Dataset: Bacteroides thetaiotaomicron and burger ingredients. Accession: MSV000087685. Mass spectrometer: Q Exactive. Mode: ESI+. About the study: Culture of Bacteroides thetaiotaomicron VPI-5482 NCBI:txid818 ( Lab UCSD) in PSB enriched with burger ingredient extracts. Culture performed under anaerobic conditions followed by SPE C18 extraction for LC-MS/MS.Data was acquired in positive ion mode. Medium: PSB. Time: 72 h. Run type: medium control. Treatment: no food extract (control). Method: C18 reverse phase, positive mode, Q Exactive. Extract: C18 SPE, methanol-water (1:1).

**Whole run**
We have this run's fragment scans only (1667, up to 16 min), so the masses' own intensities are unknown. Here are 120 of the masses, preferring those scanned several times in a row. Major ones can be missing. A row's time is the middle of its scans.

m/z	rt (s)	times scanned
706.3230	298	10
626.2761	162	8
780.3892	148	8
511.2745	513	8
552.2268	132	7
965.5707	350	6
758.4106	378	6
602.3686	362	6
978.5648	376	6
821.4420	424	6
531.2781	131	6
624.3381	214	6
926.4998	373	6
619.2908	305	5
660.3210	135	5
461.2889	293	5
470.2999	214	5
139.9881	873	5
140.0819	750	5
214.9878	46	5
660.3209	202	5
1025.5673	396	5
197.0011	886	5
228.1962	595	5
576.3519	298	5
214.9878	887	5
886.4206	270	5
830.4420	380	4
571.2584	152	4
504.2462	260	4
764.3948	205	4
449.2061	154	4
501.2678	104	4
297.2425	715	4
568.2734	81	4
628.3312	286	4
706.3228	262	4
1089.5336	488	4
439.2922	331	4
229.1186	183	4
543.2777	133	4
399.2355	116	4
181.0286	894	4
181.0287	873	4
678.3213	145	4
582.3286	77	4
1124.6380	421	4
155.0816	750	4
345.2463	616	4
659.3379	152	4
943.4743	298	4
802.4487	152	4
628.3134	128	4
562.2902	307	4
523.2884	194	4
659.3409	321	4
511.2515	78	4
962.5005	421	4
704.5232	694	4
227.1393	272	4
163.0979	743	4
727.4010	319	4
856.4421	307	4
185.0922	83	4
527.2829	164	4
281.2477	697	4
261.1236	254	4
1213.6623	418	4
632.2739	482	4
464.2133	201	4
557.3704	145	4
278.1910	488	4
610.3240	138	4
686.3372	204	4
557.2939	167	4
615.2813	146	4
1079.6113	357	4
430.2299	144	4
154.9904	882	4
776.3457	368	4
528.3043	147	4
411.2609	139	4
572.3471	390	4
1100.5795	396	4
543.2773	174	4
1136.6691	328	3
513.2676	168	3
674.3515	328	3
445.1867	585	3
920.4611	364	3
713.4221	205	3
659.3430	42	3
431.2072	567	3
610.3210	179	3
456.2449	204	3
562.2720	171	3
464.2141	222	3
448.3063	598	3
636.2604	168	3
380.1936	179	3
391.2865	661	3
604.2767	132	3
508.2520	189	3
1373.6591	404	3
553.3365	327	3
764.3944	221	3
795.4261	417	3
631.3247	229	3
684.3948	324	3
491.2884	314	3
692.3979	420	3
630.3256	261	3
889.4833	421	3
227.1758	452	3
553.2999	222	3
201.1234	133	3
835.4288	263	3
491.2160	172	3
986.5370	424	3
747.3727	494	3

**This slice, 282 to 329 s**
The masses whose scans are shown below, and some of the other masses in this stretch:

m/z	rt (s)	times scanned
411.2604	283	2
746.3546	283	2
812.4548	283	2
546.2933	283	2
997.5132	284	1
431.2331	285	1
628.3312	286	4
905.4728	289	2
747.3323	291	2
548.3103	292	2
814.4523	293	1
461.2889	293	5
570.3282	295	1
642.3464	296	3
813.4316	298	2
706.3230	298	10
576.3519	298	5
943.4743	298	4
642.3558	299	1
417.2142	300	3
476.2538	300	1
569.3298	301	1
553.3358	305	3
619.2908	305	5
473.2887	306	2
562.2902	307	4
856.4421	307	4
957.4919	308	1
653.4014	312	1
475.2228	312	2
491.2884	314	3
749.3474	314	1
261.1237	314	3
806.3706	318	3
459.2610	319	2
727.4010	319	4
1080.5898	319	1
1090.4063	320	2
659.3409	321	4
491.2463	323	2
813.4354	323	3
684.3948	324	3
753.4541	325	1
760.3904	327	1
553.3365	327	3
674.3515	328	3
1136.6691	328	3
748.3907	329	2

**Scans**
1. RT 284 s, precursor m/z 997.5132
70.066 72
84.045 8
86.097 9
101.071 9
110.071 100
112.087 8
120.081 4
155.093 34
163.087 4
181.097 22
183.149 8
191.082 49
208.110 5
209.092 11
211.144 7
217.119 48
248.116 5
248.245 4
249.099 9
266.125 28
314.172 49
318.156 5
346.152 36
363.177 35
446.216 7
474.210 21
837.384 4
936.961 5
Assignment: Ion C46H69N12O13+, likely [M+H]+ of C46H68N12O13; structure open.
Annotated peaks: m/z 318.156 C15H20N5O3+; m/z 266.125 C11H16N5O3+; m/z 249.099 C11H13N4O3+; m/z 248.245 C11H30N5O+; m/z 217.119 C9H17N2O4+; m/z 211.144 C11H19N2O2+; m/z 209.092 C10H13N2O3+; m/z 191.082 C10H11N2O2+; m/z 183.149 C10H19N2O+; m/z 181.097 C9H13N2O2+; m/z 163.087 C9H11N2O+; m/z 155.093 C6H11N4O+; m/z 120.081 C8H10N+; m/z 112.087 C5H10N3+; m/z 110.071 C5H8N3+; m/z 101.071 C4H9N2O+; m/z 86.097 C5H12N+; m/z 84.045 C4H6NO+; m/z 70.066 C4H8N+

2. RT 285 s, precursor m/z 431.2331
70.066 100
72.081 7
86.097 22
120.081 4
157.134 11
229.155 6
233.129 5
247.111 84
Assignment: Ion C19H35N4O5S+, likely [M+H]+ of C19H34N4O5S; structure open. Likely class: Polypeptides.
Structure candidates for C19H34N4O5S [M+H]+, most likely first: 0.26 CCC(C)C(NC(=O)C(C)N)C(=O)N1CCCC1C(=O)NC(CCSC)C(=O)O; 0.16 CSCCC(NC(=O)C1CCCN1C(=O)C(CC(C)C)NC(=O)C(C)N)C(=O)O; 0.58 something else
Annotated peaks: m/z 247.111 C10H19N2O3S+; m/z 233.129 C13H17N2O2+; m/z 229.155 C11H21N2O3+; m/z 157.134 C8H17N2O+; m/z 120.081 C8H10N+; m/z 86.097 C5H12N+; m/z 72.081 C4H10N+; m/z 70.066 C4H8N+

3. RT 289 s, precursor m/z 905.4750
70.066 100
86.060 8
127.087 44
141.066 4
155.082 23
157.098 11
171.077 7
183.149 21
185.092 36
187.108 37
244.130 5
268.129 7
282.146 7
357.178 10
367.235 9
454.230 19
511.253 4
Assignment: Fragments with one fitting formula: 171.077 C7H11N2O3+, 157.098 C7H13N2O2+, 155.082 C7H11N2O2+, 127.087 C6H11N2O+, 86.060 C4H8NO+, 70.066 C4H8N+. Possible markers: 70.066 (proline immonium).

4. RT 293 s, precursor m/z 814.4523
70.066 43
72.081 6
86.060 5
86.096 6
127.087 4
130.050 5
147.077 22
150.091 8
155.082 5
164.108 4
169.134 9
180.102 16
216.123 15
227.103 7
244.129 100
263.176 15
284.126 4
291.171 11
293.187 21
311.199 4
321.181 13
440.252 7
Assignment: Fragments with one fitting formula: 169.134 C9H17N2O+, 155.082 C7H11N2O2+, 150.091 C9H12NO+, 147.077 C5H11N2O3+, 86.096 C5H12N+, 72.081 C4H10N+, 70.066 C4H8N+. Possible markers: 70.066 (proline immonium).

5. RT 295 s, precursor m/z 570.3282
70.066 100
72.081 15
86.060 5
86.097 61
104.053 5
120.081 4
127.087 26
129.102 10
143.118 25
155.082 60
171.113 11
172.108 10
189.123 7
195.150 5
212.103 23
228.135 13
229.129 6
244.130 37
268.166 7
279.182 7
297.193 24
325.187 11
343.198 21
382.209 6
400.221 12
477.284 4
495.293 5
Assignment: Best ion formula, uncertain: C25H44N7O8+.
Annotated peaks: m/z 495.293 C23H39N6O6+; m/z 477.284 C23H37N6O5+; m/z 382.209 C17H28N5O5+; m/z 343.198 C15H27N4O5+; m/z 297.193 C14H25N4O3+; m/z 279.182 C14H23N4O2+; m/z 268.166 C13H22N3O3+; m/z 244.130 C10H18N3O4+; m/z 229.129 C9H17N4O3+; m/z 228.135 C10H18N3O3+; m/z 212.103 C9H14N3O3+; m/z 195.150 C11H19N2O+; m/z 189.123 C8H17N2O3+; m/z 172.108 C7H14N3O2+; m/z 171.113 C8H15N2O2+; m/z 155.082 C7H11N2O2+; m/z 143.118 C7H15N2O+; m/z 129.102 C6H13N2O+; m/z 127.087 C6H11N2O+; m/z 120.081 C8H10N+; m/z 86.097 C5H12N+; m/z 86.060 C4H8NO+; m/z 72.081 C4H10N+; m/z 70.066 C4H8N+

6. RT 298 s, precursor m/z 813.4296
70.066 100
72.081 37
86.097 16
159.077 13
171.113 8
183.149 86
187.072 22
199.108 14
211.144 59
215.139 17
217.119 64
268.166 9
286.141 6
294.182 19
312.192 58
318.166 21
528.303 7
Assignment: Fragments with one fitting formula: 171.113 C8H15N2O2+, 159.077 C6H11N2O3+, 86.097 C5H12N+, 72.081 C4H10N+, 70.066 C4H8N+. Possible markers: 86.097 (leucine or isoleucine immonium), 70.066 (proline immonium).

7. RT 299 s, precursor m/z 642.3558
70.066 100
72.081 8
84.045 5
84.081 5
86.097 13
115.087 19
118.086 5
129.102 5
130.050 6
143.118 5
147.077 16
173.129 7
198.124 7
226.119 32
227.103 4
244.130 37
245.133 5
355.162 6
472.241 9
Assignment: Fragments with one fitting formula: 173.129 C8H17N2O2+, 147.077 C5H11N2O3+, 130.050 C5H8NO3+, 129.102 C6H13N2O+, 115.087 C5H11N2O+, 86.097 C5H12N+, 72.081 C4H10N+, 70.066 C4H8N+. Possible markers: 70.066 (proline immonium).

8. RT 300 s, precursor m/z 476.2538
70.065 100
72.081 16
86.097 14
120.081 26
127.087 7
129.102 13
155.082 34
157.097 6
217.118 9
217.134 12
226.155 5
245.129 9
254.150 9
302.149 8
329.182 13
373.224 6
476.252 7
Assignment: Fragments with one fitting formula: 157.097 C7H13N2O2+, 155.082 C7H11N2O2+, 129.102 C6H13N2O+, 127.087 C6H11N2O+, 120.081 C8H10N+, 86.097 C5H12N+, 72.081 C4H10N+, 70.065 C4H8N+. Possible markers: 120.081 (phenylalanine immonium), 70.065 (proline immonium).

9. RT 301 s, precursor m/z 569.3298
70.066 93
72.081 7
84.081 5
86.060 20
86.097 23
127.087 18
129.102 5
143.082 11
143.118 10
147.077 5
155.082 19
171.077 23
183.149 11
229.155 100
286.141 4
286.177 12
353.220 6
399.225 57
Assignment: Best ion formula, uncertain: C24H46N6NaO8+. The call may need more than this one scan.
Structure candidates for C24H46N6O8 [M+Na]+, most likely first: 0.26 CC(=O)N(O)CCCCCNC(=O)CCC(=O)N(O)CCCCCNC(=O)CCC(=O)N(O)CCCCN; 0.03 CC(=O)N(O)CCCCN=C(O)CCC(=O)N(O)CCCCCN=C(O)CCC(=O)N(O)CCCCCN; 0.71 something else
Annotated peaks: m/z 286.177 C13H24N3O4+; m/z 229.155 C11H21N2O3+; m/z 183.149 C10H19N2O+; m/z 171.077 C7H11N2O3+; m/z 155.082 C7H11N2O2+; m/z 147.077 C5H11N2O3+; m/z 143.118 C7H15N2O+; m/z 143.082 C6H11N2O2+; m/z 129.102 C6H13N2O+; m/z 127.087 C6H11N2O+; m/z 86.097 C5H12N+; m/z 86.060 C4H8NO+; m/z 84.081 C5H10N+; m/z 72.081 C4H10N+; m/z 70.066 C4H8N+

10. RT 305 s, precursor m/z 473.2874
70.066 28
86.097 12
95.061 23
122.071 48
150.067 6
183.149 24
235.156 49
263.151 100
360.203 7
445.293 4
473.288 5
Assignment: Fragments with one fitting formula: 122.071 C6H8N3+, 95.061 C5H7N2+, 86.097 C5H12N+, 70.066 C4H8N+. Possible markers: 70.066 (proline immonium). Ranked ion formulas (unconfirmed): C24H37N6O4+, score 0.24.

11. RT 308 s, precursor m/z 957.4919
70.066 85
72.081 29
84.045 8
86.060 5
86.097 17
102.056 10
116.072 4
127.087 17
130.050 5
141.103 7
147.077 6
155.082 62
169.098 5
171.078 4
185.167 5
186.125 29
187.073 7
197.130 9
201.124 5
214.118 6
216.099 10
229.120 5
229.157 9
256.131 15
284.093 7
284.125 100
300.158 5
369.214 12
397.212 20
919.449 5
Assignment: Best ion formula, uncertain: C41H69N10O16+.
Annotated peaks: m/z 397.212 C23H29N2O4+; m/z 300.158 C14H18N7O+; m/z 284.093 C17H10N5+; m/z 256.131 C12H14N7+; m/z 229.120 C11H13N6+; m/z 216.099 C9H10N7+; m/z 214.118 C9H16N3O3+; m/z 201.124 C9H17N2O3+; m/z 187.073 C8H7N6+; m/z 186.125 C8H16N3O2+; m/z 169.098 C8H13N2O2+; m/z 155.082 C7H11N2O2+; m/z 147.077 C5H11N2O3+; m/z 141.103 C7H13N2O+; m/z 130.050 C5H8NO3+; m/z 127.087 C6H11N2O+; m/z 116.072 C5H10NO2+; m/z 102.056 C4H8NO2+; m/z 86.097 C5H12N+; m/z 86.060 C4H8NO+; m/z 84.045 C4H6NO+; m/z 72.081 C4H10N+; m/z 70.066 C4H8N+

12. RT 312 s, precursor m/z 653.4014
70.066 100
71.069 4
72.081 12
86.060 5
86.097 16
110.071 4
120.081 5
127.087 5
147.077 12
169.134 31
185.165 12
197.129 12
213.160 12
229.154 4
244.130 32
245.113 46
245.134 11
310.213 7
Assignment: Fragments with one fitting formula: 169.134 C9H17N2O+, 147.077 C5H11N2O3+, 127.087 C6H11N2O+, 86.097 C5H12N+, 86.060 C4H8NO+, 72.081 C4H10N+, 70.066 C4H8N+. Possible markers: 86.097 (leucine or isoleucine immonium), 70.066 (proline immonium).

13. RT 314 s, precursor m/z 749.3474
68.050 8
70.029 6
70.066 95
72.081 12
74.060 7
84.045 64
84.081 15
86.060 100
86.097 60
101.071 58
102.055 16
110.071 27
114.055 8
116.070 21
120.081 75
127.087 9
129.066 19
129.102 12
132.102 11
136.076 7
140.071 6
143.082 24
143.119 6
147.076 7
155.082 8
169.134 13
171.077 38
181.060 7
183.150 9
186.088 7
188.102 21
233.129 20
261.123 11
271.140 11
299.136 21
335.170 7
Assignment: Best ion formula, uncertain: C33H49N8O12+.
Annotated peaks: m/z 335.170 C15H27O8+; m/z 271.140 C11H19N4O4+; m/z 261.123 C14H17N2O3+; m/z 233.129 C13H17N2O2+; m/z 186.088 C7H12N3O3+; m/z 183.150 C10H19N2O+; m/z 181.060 C8H9N2O3+; m/z 171.077 C7H11N2O3+; m/z 169.134 C9H17N2O+; m/z 155.082 C7H11N2O2+; m/z 147.076 C5H11N2O3+; m/z 143.119 C7H15N2O+; m/z 143.082 C6H11N2O2+; m/z 140.071 C7H10NO2+; m/z 136.076 C8H10NO+; m/z 132.102 C6H14NO2+; m/z 129.102 C6H13N2O+; m/z 129.066 C5H9N2O2+; m/z 127.087 C6H11N2O+; m/z 120.081 C8H10N+; m/z 116.070 C5H10NO2+; m/z 114.055 C5H8NO2+; m/z 110.071 C5H8N3+; m/z 102.055 C4H8NO2+; m/z 101.071 C4H9N2O+; m/z 86.097 C5H12N+; m/z 86.060 C4H8NO+; m/z 84.081 C5H10N+; m/z 84.045 C4H6NO+; m/z 74.060 C3H8NO+; m/z 72.081 C4H10N+; m/z 70.066 C4H8N+; m/z 70.029 C3H4NO+; m/z 68.050 C4H6N+

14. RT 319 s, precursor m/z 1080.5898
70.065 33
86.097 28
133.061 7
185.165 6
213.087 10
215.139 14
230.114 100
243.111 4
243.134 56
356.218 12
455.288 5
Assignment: Fragments with one fitting formula: 86.097 C5H12N+, 70.065 C4H8N+. Possible markers: 86.097 (leucine or isoleucine immonium), 70.065 (proline immonium).

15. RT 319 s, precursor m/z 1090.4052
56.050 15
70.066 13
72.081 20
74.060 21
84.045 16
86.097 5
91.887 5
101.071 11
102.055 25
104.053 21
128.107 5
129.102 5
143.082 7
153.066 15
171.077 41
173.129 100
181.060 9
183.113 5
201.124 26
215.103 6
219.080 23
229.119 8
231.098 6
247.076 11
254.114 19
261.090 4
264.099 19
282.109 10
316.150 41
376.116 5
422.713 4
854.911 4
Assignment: Fragments with one fitting formula: 173.129 C8H17N2O2+, 171.077 C7H11N2O3+, 153.066 C7H9N2O2+, 143.082 C6H11N2O2+, 128.107 C7H14NO+, 102.055 C4H8NO2+, 101.071 C4H9N2O+, 86.097 C5H12N+, 84.045 C4H6NO+, 74.060 C3H8NO+, 72.081 C4H10N+, 70.066 C4H8N+, 56.050 C3H6N+. Possible markers: 84.045 (glutamate or glutamine fragment).

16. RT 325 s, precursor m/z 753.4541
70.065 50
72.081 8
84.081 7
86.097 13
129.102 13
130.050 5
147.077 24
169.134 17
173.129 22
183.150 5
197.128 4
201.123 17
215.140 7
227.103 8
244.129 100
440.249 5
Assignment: Fragments with one fitting formula: 173.129 C8H17N2O2+, 169.134 C9H17N2O+, 147.077 C5H11N2O3+, 130.050 C5H8NO3+, 129.102 C6H13N2O+, 86.097 C5H12N+, 84.081 C5H10N+, 72.081 C4H10N+, 70.065 C4H8N+. Possible markers: 70.065 (proline immonium).

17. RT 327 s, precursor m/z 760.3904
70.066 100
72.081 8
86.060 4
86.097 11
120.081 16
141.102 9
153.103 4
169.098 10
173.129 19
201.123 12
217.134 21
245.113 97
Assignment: Best ion formula, uncertain: C36H54N7O11+.
Annotated peaks: m/z 245.113 C10H17N2O5+; m/z 217.134 C13H17N2O+; m/z 201.123 C9H17N2O3+; m/z 173.129 C8H17N2O2+; m/z 169.098 C8H13N2O2+; m/z 153.103 C8H13N2O+; m/z 141.102 C7H13N2O+; m/z 120.081 C8H10N+; m/z 86.097 C5H12N+; m/z 86.060 C4H8NO+; m/z 72.081 C4H10N+; m/z 70.066 C4H8N+

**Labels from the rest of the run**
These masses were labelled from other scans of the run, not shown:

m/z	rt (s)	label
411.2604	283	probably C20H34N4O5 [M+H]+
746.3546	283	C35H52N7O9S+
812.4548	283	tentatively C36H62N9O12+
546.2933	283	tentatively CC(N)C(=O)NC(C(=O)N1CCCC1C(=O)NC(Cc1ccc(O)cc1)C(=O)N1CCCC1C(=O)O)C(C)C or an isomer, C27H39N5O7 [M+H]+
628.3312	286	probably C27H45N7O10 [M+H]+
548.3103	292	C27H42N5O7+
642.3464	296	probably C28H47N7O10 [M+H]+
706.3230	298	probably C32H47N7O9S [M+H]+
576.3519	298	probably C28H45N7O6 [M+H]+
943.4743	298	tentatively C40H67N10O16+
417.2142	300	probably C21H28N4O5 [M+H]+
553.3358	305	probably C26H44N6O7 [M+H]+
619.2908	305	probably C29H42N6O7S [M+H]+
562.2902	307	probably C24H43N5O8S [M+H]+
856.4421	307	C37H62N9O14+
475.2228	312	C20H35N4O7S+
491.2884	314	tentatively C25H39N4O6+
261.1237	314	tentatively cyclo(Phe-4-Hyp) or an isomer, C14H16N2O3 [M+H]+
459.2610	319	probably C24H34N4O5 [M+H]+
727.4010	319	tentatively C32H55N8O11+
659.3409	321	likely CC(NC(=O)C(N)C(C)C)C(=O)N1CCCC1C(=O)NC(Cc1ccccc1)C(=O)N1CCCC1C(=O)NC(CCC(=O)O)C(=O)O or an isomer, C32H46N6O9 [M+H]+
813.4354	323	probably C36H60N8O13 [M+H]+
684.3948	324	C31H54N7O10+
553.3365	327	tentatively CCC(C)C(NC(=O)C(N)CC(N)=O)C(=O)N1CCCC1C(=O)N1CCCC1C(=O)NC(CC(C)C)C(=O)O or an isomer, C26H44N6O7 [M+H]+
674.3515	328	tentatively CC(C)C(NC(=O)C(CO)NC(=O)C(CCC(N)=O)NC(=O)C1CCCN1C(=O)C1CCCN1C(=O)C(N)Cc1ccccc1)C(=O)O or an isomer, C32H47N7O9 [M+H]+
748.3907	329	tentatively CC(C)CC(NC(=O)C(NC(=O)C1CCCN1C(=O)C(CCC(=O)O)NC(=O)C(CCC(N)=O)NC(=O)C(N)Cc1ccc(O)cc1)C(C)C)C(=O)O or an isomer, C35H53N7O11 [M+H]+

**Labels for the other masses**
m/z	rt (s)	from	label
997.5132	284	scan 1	probably C46H68N12O13 [M+H]+
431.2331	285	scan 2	probably C19H34N4O5S [M+H]+
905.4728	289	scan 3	unassigned
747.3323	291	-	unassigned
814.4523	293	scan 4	unassigned
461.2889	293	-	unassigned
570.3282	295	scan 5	tentatively C25H44N7O8+
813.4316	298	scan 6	unassigned
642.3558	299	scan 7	unassigned
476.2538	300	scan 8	unassigned
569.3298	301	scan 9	tentatively C24H46N6NaO8+
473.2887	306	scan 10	unassigned
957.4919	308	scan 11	tentatively C41H69N10O16+
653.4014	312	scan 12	unassigned
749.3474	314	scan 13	tentatively C33H49N8O12+
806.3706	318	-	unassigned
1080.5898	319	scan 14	unassigned
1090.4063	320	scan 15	unassigned
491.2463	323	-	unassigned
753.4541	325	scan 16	unassigned
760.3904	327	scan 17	tentatively C36H54N7O11+
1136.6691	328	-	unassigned